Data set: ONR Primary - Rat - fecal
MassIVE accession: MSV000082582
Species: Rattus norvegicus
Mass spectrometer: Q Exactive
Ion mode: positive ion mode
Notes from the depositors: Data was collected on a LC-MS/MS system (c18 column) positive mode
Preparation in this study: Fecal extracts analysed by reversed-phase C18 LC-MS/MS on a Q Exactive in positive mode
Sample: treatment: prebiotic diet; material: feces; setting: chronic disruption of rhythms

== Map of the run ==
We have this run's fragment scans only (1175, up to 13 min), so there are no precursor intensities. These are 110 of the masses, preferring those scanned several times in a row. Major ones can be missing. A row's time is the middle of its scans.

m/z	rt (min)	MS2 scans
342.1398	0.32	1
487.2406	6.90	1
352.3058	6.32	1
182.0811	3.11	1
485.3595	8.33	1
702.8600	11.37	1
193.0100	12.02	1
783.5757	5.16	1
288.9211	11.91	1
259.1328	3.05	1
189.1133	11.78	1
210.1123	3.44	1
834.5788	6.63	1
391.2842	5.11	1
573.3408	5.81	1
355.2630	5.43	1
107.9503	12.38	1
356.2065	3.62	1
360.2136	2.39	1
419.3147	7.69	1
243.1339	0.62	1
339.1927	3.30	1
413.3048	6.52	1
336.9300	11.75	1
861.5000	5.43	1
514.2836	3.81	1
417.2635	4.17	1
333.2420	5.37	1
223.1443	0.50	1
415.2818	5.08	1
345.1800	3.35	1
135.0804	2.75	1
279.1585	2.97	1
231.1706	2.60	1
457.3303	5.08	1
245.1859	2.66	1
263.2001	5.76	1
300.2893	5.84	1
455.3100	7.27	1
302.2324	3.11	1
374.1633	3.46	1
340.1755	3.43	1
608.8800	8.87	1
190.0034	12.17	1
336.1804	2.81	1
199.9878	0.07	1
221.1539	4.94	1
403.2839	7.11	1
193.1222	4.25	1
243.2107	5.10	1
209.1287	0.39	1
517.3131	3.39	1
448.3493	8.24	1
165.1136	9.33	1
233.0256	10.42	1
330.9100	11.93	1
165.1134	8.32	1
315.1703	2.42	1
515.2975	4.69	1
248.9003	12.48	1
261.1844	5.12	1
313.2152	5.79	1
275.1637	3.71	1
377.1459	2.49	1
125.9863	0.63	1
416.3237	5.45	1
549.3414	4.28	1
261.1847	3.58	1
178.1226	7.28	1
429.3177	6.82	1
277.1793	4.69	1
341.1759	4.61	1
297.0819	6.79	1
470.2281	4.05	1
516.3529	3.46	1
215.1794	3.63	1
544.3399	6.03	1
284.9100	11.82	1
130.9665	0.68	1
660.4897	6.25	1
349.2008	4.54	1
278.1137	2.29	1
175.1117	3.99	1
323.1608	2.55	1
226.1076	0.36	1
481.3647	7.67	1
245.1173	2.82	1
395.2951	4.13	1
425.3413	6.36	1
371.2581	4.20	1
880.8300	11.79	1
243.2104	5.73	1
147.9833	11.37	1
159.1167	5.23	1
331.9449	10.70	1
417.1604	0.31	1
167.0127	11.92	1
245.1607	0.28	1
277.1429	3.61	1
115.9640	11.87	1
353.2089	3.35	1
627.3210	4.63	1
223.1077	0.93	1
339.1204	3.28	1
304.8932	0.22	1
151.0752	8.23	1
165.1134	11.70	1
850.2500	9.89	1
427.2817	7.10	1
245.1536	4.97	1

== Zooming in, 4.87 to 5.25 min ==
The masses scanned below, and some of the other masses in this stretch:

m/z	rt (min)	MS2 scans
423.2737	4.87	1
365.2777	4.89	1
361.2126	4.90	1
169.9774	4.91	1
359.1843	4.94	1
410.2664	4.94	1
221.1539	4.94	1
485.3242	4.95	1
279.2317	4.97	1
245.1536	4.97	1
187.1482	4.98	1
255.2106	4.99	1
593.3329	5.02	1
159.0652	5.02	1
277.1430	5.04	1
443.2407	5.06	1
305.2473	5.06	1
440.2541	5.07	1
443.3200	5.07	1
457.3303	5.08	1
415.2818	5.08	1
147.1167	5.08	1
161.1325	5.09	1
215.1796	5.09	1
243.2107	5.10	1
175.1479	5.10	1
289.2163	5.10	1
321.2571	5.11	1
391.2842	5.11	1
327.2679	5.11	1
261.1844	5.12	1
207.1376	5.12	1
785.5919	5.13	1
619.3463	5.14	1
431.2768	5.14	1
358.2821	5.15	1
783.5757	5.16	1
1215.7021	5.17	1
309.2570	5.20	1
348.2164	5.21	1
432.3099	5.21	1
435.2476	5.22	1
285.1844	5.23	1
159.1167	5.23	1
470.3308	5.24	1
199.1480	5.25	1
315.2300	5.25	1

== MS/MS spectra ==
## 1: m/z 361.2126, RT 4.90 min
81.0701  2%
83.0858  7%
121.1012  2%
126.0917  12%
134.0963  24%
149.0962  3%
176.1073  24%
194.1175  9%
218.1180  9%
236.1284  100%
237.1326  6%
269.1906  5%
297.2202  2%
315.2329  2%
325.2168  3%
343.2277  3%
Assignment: Candidate ion formulas, none certain: C20H29N2O4+, score 0.55. If right, neutral C20H28N2O4, [M+H]+. Assuming C20H29N2O4+: peaks explained: 269.1906 C19H25O+, 236.1284 C13H18NO3+, 218.1180 C13H16NO2+, 194.1175 C11H16NO2+, 176.1073 C11H14NO+, 134.0963 C9H12N+, 126.0917 C7H12NO+, 83.0858 C6H11+. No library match.

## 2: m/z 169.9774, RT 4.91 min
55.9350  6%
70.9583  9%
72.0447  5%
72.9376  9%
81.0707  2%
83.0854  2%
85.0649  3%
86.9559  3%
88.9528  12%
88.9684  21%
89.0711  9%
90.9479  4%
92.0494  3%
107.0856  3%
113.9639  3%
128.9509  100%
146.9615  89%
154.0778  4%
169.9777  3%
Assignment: Likely inorganic or metal-containing ion.

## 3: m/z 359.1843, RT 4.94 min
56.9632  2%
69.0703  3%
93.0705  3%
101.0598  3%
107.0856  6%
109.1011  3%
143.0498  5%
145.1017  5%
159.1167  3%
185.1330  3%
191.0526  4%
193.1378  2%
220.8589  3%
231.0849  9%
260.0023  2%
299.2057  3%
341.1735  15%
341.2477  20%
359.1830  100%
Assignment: Losses from the precursor: H2O to 341.1735. Low-mass fragments fit 159.1167 C12H15+, 145.1017 C11H13+, 109.1011 C8H13+, 107.0856 C8H11+, 101.0598 C5H9O2+, 93.0705 C7H9+, 69.0703 C5H9+. No confident formula. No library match.

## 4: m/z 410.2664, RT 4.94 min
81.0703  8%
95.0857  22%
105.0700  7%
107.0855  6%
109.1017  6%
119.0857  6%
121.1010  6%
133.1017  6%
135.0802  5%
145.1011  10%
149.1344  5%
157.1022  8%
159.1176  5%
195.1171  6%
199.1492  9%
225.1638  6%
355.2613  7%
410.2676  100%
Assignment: Candidate ion formulas, none certain: C19H41NO6P+, score 0.51. If right, neutral C19H40NO6P, [M+H]+. Assuming C19H41NO6P+: fragments: 355.2613 C17H40O5P+, 225.1638 C17H21+, 199.1492 C15H19+, 195.1171 C15H15+, 159.1176 C12H15+, 157.1022 C12H13+, 145.1011 C11H13+, 135.0802 C9H11O+, 133.1017 C10H13+, 121.1010 C9H13+, 119.0857 C9H11+, 109.1017 C8H13+, 107.0855 C8H11+, 105.0700 C8H9+, 95.0857 C7H11+, 81.0703 C6H9+. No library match.

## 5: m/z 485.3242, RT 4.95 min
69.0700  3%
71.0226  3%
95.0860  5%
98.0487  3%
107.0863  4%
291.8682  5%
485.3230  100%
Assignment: Best ion formula, uncertain: C28H46NaO5+. This scan alone may not settle the call.
Fragment ions:
69.0700 C5H9+
95.0860 C7H11+
107.0863 C8H11+
485.3230 C28H46NaO5+ precursor

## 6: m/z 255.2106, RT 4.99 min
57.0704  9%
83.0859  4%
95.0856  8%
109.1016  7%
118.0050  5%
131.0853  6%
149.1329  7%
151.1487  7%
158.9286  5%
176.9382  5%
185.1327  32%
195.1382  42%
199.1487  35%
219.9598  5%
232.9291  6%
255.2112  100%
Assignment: Best ion formula, uncertain: C19H27+. This scan alone may not settle the call.
Fragment ions:
57.0704 C4H9+ loss of C15H18
83.0859 C6H11+ loss of C13H16
95.0856 C7H11+ loss of C12H16
109.1016 C8H13+ loss of C11H14
131.0853 C10H11+ loss of C9H16
149.1329 C11H17+ loss of C8H10
151.1487 C11H19+ loss of C8H8
185.1327 C14H17+ loss of C5H10
199.1487 C15H19+ loss of C4H8
255.2112 C19H27+ precursor
Ranked candidates:
CC(C)c1ccc2c(c1)C(O)C1C(C)(C)CCCC21C as [M+H-H2O]+, p=0.13
C=C1CCCC2(C)c3ccc(C(C)C)cc3CCC12 as [M+H]+, p=0.09
other, p=0.78

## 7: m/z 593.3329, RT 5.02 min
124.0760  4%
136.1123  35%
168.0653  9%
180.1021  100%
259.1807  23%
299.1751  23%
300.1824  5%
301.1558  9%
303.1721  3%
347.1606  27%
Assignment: Tentatively Urobilinogen, CCC1=C(C)C(Cc2[nH]c(Cc3[nH]c(CC4NC(=O)C(C)=C4CC)c(C)c3CCC(=O)O)c(CCC(=O)O)c2C)NC1=O (C33H44N4O6, [M+H]+). Class: Tetrapyrroles and derivatives.
Fragment ions:
124.0760 C7H10NO+
136.1123 C9H14N+
168.0653 C8H10NO3+
180.1021 C10H14NO2+
259.1807 C16H23N2O+
299.1751 C18H23N2O2+
301.1558 C17H21N2O3+
347.1606 C18H23N2O5+
Ranked candidates for C33H44N4O6 [M+H]+:
Urobilinogen, CCC1=C(C)C(Cc2[nH]c(Cc3[nH]c(CC4NC(=O)C(C)=C4CC)c(C)c3CCC(=O)O)c(CCC(=O)O)c2C)NC1=O, p=0.61
CCC1=C(C)C(Cc2[nH]c(Cc3[nH]c(CC4NC(=O)C(CC)=C4C)c(C)c3CCC(=O)O)c(CCC(=O)O)c2C)NC1=O, p=0.08
other, p=0.31

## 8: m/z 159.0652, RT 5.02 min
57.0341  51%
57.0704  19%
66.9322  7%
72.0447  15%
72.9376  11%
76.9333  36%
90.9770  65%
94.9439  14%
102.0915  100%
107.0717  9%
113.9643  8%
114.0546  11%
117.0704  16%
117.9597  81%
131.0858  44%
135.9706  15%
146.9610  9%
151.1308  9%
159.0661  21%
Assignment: Best ion formula, uncertain: C7H11O4+. This spectrum alone may not be enough to confirm it.

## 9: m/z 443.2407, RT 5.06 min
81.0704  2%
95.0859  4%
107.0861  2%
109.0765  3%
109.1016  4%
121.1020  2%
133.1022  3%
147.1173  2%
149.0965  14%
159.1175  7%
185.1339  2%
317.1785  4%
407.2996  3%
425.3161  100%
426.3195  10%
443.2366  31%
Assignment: Best ion formula, uncertain: C24H36NaO6+. This scan alone may not settle the call. Some main peaks are unassigned, so the spectrum may be mixed.

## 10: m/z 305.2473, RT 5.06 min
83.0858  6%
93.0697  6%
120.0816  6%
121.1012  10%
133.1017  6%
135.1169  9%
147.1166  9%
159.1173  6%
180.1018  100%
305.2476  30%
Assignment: The ion is C20H33O2+. Some main peaks are unassigned, so the spectrum may be mixed.

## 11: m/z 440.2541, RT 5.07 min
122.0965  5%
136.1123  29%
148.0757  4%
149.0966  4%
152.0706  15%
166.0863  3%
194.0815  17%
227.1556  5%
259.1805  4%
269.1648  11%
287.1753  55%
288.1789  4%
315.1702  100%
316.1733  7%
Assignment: Candidate ion formulas, none certain: C25H34N3O4+, score 0.83; C21H40NNaO5P+, score 0.08. If right, neutral C25H33N3O4, [M+H]+. Assuming C25H34N3O4+: fragment formulas: 315.1702 C18H23N2O3+, 287.1753 C17H23N2O2+, 269.1648 C17H21N2O+, 194.0815 C10H12NO3+, 152.0706 C8H10NO2+, 136.1123 C9H14N+, 122.0965 C8H12N+. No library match.

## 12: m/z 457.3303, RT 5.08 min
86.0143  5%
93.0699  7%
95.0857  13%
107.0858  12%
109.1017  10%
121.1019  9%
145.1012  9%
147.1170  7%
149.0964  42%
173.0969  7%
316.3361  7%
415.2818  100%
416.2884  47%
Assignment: Best ion formula, uncertain: C27H46NaO4+.
Fragment ions:
93.0699 C7H9+
95.0857 C7H11+
107.0858 C8H11+
109.1017 C8H13+
121.1019 C9H13+
145.1012 C11H13+
147.1170 C11H15+
149.0964 C10H13O+
173.0969 C12H13O+
415.2818 C24H40NaO4+ loss of C3H6
416.2884 C24H41NaO4+•
Ranked candidates for C27H46O4 [M+Na]+:
CC(C)OC1CC2CC(O)CCC2(C)C2CCC3(C)C(C(C)CCC(=O)O)CCC3C12, p=0.04
CC(C)OC(=O)CCC(C)C1CCC2C3C(O)CC4CC(O)CCC4(C)C3CCC12C, p=0.03
CC(C)OC(=O)CCC(C)C1CCC2C3CCC4CC(O)CCC4(C)C3CC(O)C12C (in silico), p=0.03
other, p=0.90

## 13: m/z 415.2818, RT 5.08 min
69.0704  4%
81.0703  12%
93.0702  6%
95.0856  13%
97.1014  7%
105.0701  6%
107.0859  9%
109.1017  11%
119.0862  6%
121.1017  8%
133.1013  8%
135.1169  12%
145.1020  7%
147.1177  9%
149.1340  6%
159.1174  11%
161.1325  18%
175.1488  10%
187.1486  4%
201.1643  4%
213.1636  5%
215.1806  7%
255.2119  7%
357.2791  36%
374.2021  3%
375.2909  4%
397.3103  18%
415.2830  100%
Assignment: Likely Deoxycholic acid, CC(CCC(=O)O)C1CCC2C3CCC4CC(O)CCC4(C)C3CC(O)C12C or a close isomer (C24H40O4, [M+Na]+). Class: Steroids and steroid derivatives.
Fragment ions:
69.0704 C5H9+
81.0703 C6H9+
93.0702 C7H9+
95.0856 C7H11+
97.1014 C7H13+
105.0701 C8H9+
107.0859 C8H11+
109.1017 C8H13+
119.0862 C9H11+
121.1017 C9H13+
133.1013 C10H13+
135.1169 C10H15+
145.1020 C11H13+
147.1177 C11H15+
159.1174 C12H15+
161.1325 C12H17+
175.1488 C13H19+
187.1486 C14H19+
201.1643 C15H21+
213.1636 C16H21+
215.1806 C16H23+
255.2119 C19H27+
357.2791 C24H37O2+
375.2909 C24H39O3+ loss of HNaO
415.2830 C24H40NaO4+ precursor
Ranked candidates for C24H40O4 [M+Na]+:
Deoxycholic acid, CC(CCC(=O)O)C1CCC2C3CCC4CC(O)CCC4(C)C3CC(O)C12C, p=0.11
1beta,3alpha-Dihydroxy-5beta-cholan-24-oic Acid, CC(CCC(=O)O)C1CCC2C3CCC4CC(O)CC(O)C4(C)C3CCC12C, p=0.10
CC(CCC(=O)O)C1CCC2C3CCC4CC(O)CCC4(C)C3C(O)CC12C, p=0.09
COC(=O)CC(C)C1CCC2C3C(O)CC4CC(O)CCC4(C)C3CCC12C, p=0.06
CC(CCC(=O)O)C1CCC2C3C(CCC12C)C1(C)CCCCC1CC3(O)O, p=0.06
other, p=0.58

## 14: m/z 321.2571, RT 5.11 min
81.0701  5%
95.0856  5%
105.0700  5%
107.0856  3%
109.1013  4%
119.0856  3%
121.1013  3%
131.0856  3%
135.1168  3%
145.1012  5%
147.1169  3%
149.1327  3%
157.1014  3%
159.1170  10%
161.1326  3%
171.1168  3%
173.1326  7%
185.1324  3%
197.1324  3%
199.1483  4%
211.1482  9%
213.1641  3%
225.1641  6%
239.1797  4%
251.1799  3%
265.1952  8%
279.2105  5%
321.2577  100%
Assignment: Best ion formula, uncertain: C24H33+. This scan alone may not settle the call.
Fragment ions:
81.0701 C6H9+
95.0856 C7H11+
105.0700 C8H9+
107.0856 C8H11+
109.1013 C8H13+
119.0856 C9H11+
121.1013 C9H13+
131.0856 C10H11+ loss of C14H22
135.1168 C10H15+ loss of C14H18
145.1012 C11H13+ loss of C13H20
147.1169 C11H15+ loss of C13H18
149.1327 C11H17+ loss of C13H16
157.1014 C12H13+ loss of C12H20
159.1170 C12H15+ loss of C12H18
161.1326 C12H17+ loss of C12H16
171.1168 C13H15+ loss of C11H18
173.1326 C13H17+ loss of C11H16
185.1324 C14H17+ loss of C10H16
197.1324 C15H17+ loss of C9H16
199.1483 C15H19+ loss of C9H14
211.1482 C16H19+ loss of C8H14
213.1641 C16H21+ loss of C8H12
225.1641 C17H21+ loss of C7H12
239.1797 C18H23+ loss of C6H10
251.1799 C19H23+ loss of C5H10
265.1952 C20H25+ loss of C4H8
279.2105 C21H27+ loss of C3H6
321.2577 C24H33+ precursor
Ranked candidates for C24H36O2 [M+H-2H2O]+:
CC12CCC(O)CC1=CC(O)C1C2CCC2(C)C(C3=CCCC3)CCC12, p=0.26
CC#CC(C)(O)C1CCC2C3CC=C4CC(O)CCC4(C)C3CCC21C, p=0.05
CC12CCC(C3=CCCC3)CC1=CC(O)C1C2CCC2(C)C(O)CCC12, p=0.05
C=CCC1(O)CC2C3CC=C4CC(O)CCC4(C)C3CCC2(C)C1=CC, p=0.03
other, p=0.61

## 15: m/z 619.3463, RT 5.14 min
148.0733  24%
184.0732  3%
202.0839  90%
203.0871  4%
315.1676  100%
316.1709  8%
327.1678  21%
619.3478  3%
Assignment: Likely Stercobilinogen, CCC1C(=O)NC(Cc2[nH]c(Cc3[nH]c(CC4NC(=O)C(C)C4CC)c(C)c3CCC(=O)O)c(CCC(=O)O)c2C)C1C (C33H48N4O6, [M+Na]+).
Fragment ions:
148.0733 C7H11NNaO+
202.0839 C10H13NNaO2+
619.3478 C33H48N4NaO6+ precursor
Ranked candidates for C33H48N4O6 [M+Na]+:
Stercobilinogen, CCC1C(=O)NC(Cc2[nH]c(Cc3[nH]c(CC4NC(=O)C(C)C4CC)c(C)c3CCC(=O)O)c(CCC(=O)O)c2C)C1C, p=0.77
other, p=0.23

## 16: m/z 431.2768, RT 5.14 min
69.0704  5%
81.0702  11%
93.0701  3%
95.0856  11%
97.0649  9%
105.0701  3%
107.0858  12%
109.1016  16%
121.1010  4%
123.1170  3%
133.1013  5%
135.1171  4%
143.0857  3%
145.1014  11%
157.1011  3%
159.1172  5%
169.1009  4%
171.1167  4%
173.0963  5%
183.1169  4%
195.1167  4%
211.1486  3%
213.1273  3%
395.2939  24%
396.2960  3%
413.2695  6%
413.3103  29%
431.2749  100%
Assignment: The ion is C24H40NaO5+.
Fragment ions:
69.0704 C5H9+
81.0702 C6H9+
93.0701 C7H9+
95.0856 C7H11+
97.0649 C6H9O+
105.0701 C8H9+
107.0858 C8H11+
109.1016 C8H13+
121.1010 C9H13+
123.1170 C9H15+
133.1013 C10H13+
135.1171 C10H15+
143.0857 C11H11+
145.1014 C11H13+
157.1011 C12H13+
159.1172 C12H15+
169.1009 C13H13+
171.1167 C13H15+
173.0963 C12H13O+
183.1169 C14H15+
195.1167 C15H15+
211.1486 C16H19+
213.1273 C15H17O+
431.2749 C24H40NaO5+ precursor

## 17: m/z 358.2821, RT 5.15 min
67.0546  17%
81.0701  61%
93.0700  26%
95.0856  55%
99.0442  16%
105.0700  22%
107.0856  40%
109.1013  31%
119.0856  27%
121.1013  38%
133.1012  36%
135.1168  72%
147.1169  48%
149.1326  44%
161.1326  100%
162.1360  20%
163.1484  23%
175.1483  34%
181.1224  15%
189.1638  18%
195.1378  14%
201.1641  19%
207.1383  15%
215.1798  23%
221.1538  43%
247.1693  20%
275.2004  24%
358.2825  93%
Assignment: Low-mass fragments fit 163.1484 C12H19+, 161.1326 C12H17+, 149.1326 C11H17+, 147.1169 C11H15+, 135.1168 C10H15+, 133.1012 C10H13+, 121.1013 C9H13+, 119.0856 C9H11+, 109.1013 C8H13+, 107.0856 C8H11+, 105.0700 C8H9+, 99.0442 C5H7O2+, 95.0856 C7H11+, 93.0700 C7H9+, 81.0701 C6H9+, 67.0546 C5H7+. No confident formula. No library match.

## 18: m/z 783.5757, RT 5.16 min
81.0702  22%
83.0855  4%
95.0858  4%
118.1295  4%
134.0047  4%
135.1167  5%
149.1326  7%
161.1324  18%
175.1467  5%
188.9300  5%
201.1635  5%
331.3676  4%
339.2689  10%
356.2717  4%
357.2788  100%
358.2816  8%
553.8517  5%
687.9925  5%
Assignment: C48H79O8+; most likely C48H78O8 as [M+H]+. No structure assigned.
Fragment ions:
81.0702 C6H9+
83.0855 C6H11+
135.1167 C10H15+
149.1326 C11H17+
161.1324 C12H17+
201.1635 C15H21+
339.2689 C24H35O+
357.2788 C24H37O2+
Ranked candidates for C48H78O8 [M+H]+:
CC(CCC(=O)OC1CCC2(C)C(C1)CC(O)C1C2CC(O)C2(C)C(C(C)CCC(=O)O)CCC12)C1CCC2C3CCC4CC(O)CCC4(C)C3CC(O)C12C, p=0.13
CC(CCC(=O)O)C1CCC2C3C(O)CC4CC(OC(=O)CCC(C)C5CCC6C7C(O)CC8CC(O)CCC8(C)C7CC(O)C56C)CCC4(C)C3CCC12C, p=0.08
CC(CCC(=O)OC1CCC2(C)C(C1)CC(O)C1C2CC(O)C2(C)C(C(C)CCC(=O)O)CCC12)C1CCC2C3C(O)CC4CC(O)CCC4(C)C3CCC12C, p=0.04
other, p=0.75

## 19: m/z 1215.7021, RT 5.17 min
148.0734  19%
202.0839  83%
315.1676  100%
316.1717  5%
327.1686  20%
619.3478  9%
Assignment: Comes out with scan 15, and together they fit one molecule, C33H48N4O6, as [M+Na]+ there and [2M+Na]+ here. So this ion is probably C66H96N8NaO12+.
Fragment ions:
148.0734 C7H11NNaO+

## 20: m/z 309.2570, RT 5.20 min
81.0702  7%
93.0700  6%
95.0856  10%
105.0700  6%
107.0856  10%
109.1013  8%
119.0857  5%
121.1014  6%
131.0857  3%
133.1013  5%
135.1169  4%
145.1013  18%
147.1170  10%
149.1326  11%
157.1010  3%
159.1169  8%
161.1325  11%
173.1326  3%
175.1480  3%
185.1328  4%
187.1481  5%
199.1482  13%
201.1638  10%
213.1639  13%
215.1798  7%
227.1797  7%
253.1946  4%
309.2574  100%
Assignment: Best ion formula, uncertain: C23H33+. This scan alone may not settle the call.
Fragment ions:
81.0702 C6H9+
93.0700 C7H9+
95.0856 C7H11+
105.0700 C8H9+
107.0856 C8H11+
109.1013 C8H13+
119.0857 C9H11+ loss of C14H22
121.1014 C9H13+ loss of C14H20
131.0857 C10H11+ loss of C13H22
133.1013 C10H13+ loss of C13H20
135.1169 C10H15+ loss of C13H18
145.1013 C11H13+ loss of C12H20
147.1170 C11H15+ loss of C12H18
149.1326 C11H17+ loss of C12H16
157.1010 C12H13+ loss of C11H20
159.1169 C12H15+ loss of C11H18
161.1325 C12H17+ loss of C11H16
173.1326 C13H17+ loss of C10H16
175.1480 C13H19+ loss of C10H14
185.1328 C14H17+ loss of C9H16
187.1481 C14H19+ loss of C9H14
199.1482 C15H19+ loss of C8H14
201.1638 C15H21+ loss of C8H12
213.1639 C16H21+ loss of C7H12
215.1798 C16H23+ loss of C7H10
227.1797 C17H23+ loss of C6H10
253.1946 C19H25+ loss of C4H8
309.2574 C23H33+ precursor

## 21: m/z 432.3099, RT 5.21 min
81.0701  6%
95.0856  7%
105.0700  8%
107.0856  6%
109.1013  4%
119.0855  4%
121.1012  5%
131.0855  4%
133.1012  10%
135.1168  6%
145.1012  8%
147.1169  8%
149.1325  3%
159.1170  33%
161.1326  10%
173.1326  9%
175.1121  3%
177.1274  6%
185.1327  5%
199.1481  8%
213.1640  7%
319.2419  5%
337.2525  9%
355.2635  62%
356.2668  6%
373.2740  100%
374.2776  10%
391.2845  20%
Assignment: Best ion formula, uncertain: C26H42NO4+. This ion alone may not settle the call.
Fragment ions:
81.0701 C6H9+
95.0856 C7H11+
105.0700 C8H9+
107.0856 C8H11+
109.1013 C8H13+
121.1012 C9H13+
131.0855 C10H11+
133.1012 C10H13+
135.1168 C10H15+
145.1012 C11H13+
147.1169 C11H15+
159.1170 C12H15+
161.1326 C12H17+
173.1326 C13H17+
177.1274 C12H17O+
185.1327 C14H17+
199.1481 C15H19+
213.1640 C16H21+
319.2419 C24H31+
337.2525 C24H33O+
355.2635 C24H35O2+ loss of C2H7NO2
373.2740 C24H37O3+ loss of C2H5NO
391.2845 C24H39O4+ loss of C2H3N

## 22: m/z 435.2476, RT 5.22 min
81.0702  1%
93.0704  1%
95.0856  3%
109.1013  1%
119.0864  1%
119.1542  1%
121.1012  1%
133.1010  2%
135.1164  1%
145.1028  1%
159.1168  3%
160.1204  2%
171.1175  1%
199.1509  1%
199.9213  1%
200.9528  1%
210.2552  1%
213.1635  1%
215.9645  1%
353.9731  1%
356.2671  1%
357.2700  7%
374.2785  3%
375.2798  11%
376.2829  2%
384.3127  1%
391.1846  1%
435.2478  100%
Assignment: Low-mass fragments fit 171.1175 C13H15+, 159.1168 C12H15+, 135.1164 C10H15+, 133.1010 C10H13+, 121.1012 C9H13+, 119.0864 C9H11+, 109.1013 C8H13+, 95.0856 C7H11+, 93.0704 C7H9+, 81.0702 C6H9+. No confident formula. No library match.

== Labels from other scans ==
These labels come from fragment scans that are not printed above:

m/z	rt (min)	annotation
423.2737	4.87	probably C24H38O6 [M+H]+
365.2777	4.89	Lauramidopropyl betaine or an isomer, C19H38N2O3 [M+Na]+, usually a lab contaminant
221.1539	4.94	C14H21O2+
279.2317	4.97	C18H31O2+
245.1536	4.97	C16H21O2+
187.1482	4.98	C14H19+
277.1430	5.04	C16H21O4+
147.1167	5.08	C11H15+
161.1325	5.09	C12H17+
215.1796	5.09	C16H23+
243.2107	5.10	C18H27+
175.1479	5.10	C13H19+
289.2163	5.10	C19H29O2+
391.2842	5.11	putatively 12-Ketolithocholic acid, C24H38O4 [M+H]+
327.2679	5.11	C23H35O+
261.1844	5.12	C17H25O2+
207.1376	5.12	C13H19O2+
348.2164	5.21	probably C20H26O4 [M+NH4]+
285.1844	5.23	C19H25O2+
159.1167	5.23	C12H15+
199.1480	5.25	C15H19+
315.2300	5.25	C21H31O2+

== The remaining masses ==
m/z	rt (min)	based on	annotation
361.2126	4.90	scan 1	unknown
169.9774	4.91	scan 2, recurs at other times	probably an inorganic or metal-containing ion (perhaps background, or a peak's tail)
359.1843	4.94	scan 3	unknown
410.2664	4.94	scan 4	unknown
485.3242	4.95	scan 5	tentatively C28H46NaO5+
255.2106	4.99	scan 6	tentatively C19H27+
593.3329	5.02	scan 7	tentatively Urobilinogen, C33H44N4O6 [M+H]+
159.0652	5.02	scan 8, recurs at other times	tentatively C7H11O4+ (perhaps background, or a peak's tail)
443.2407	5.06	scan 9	tentatively C24H36NaO6+ (the spectrum may be mixed)
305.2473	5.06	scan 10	probably C20H33O2+ (the spectrum may be mixed)
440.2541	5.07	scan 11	unknown
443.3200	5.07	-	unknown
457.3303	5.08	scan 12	tentatively C27H46NaO4+
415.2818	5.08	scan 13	likely Deoxycholic acid or an isomer, C24H40O4 [M+Na]+
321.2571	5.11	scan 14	tentatively C24H33+
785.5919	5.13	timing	probably [2M+H]+ of the molecule that gives 415.2818 (likely Deoxycholic acid or an isomer)
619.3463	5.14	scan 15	likely Stercobilinogen, C33H48N4O6 [M+Na]+
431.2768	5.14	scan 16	C24H40NaO5+
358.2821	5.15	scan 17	unknown
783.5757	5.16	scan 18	probably C48H78O8 [M+H]+
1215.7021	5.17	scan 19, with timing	probably [2M+Na]+ of the molecule that gives 619.3463 (likely Stercobilinogen)
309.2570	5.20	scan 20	tentatively C23H33+
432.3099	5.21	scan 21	tentatively C26H42NO4+
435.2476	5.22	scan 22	unknown
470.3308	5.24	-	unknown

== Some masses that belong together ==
- At 5.08 min, 2 masses probably come from one molecule, likely Deoxycholic acid or an isomer (C24H40O4): 415.2818 [M+Na]+ and 785.5919 [2M+H]+.
- At 5.14 min, 2 masses probably come from one molecule, likely Stercobilinogen (C33H48N4O6): 619.3463 [M+Na]+ and 1215.7021 [2M+Na]+.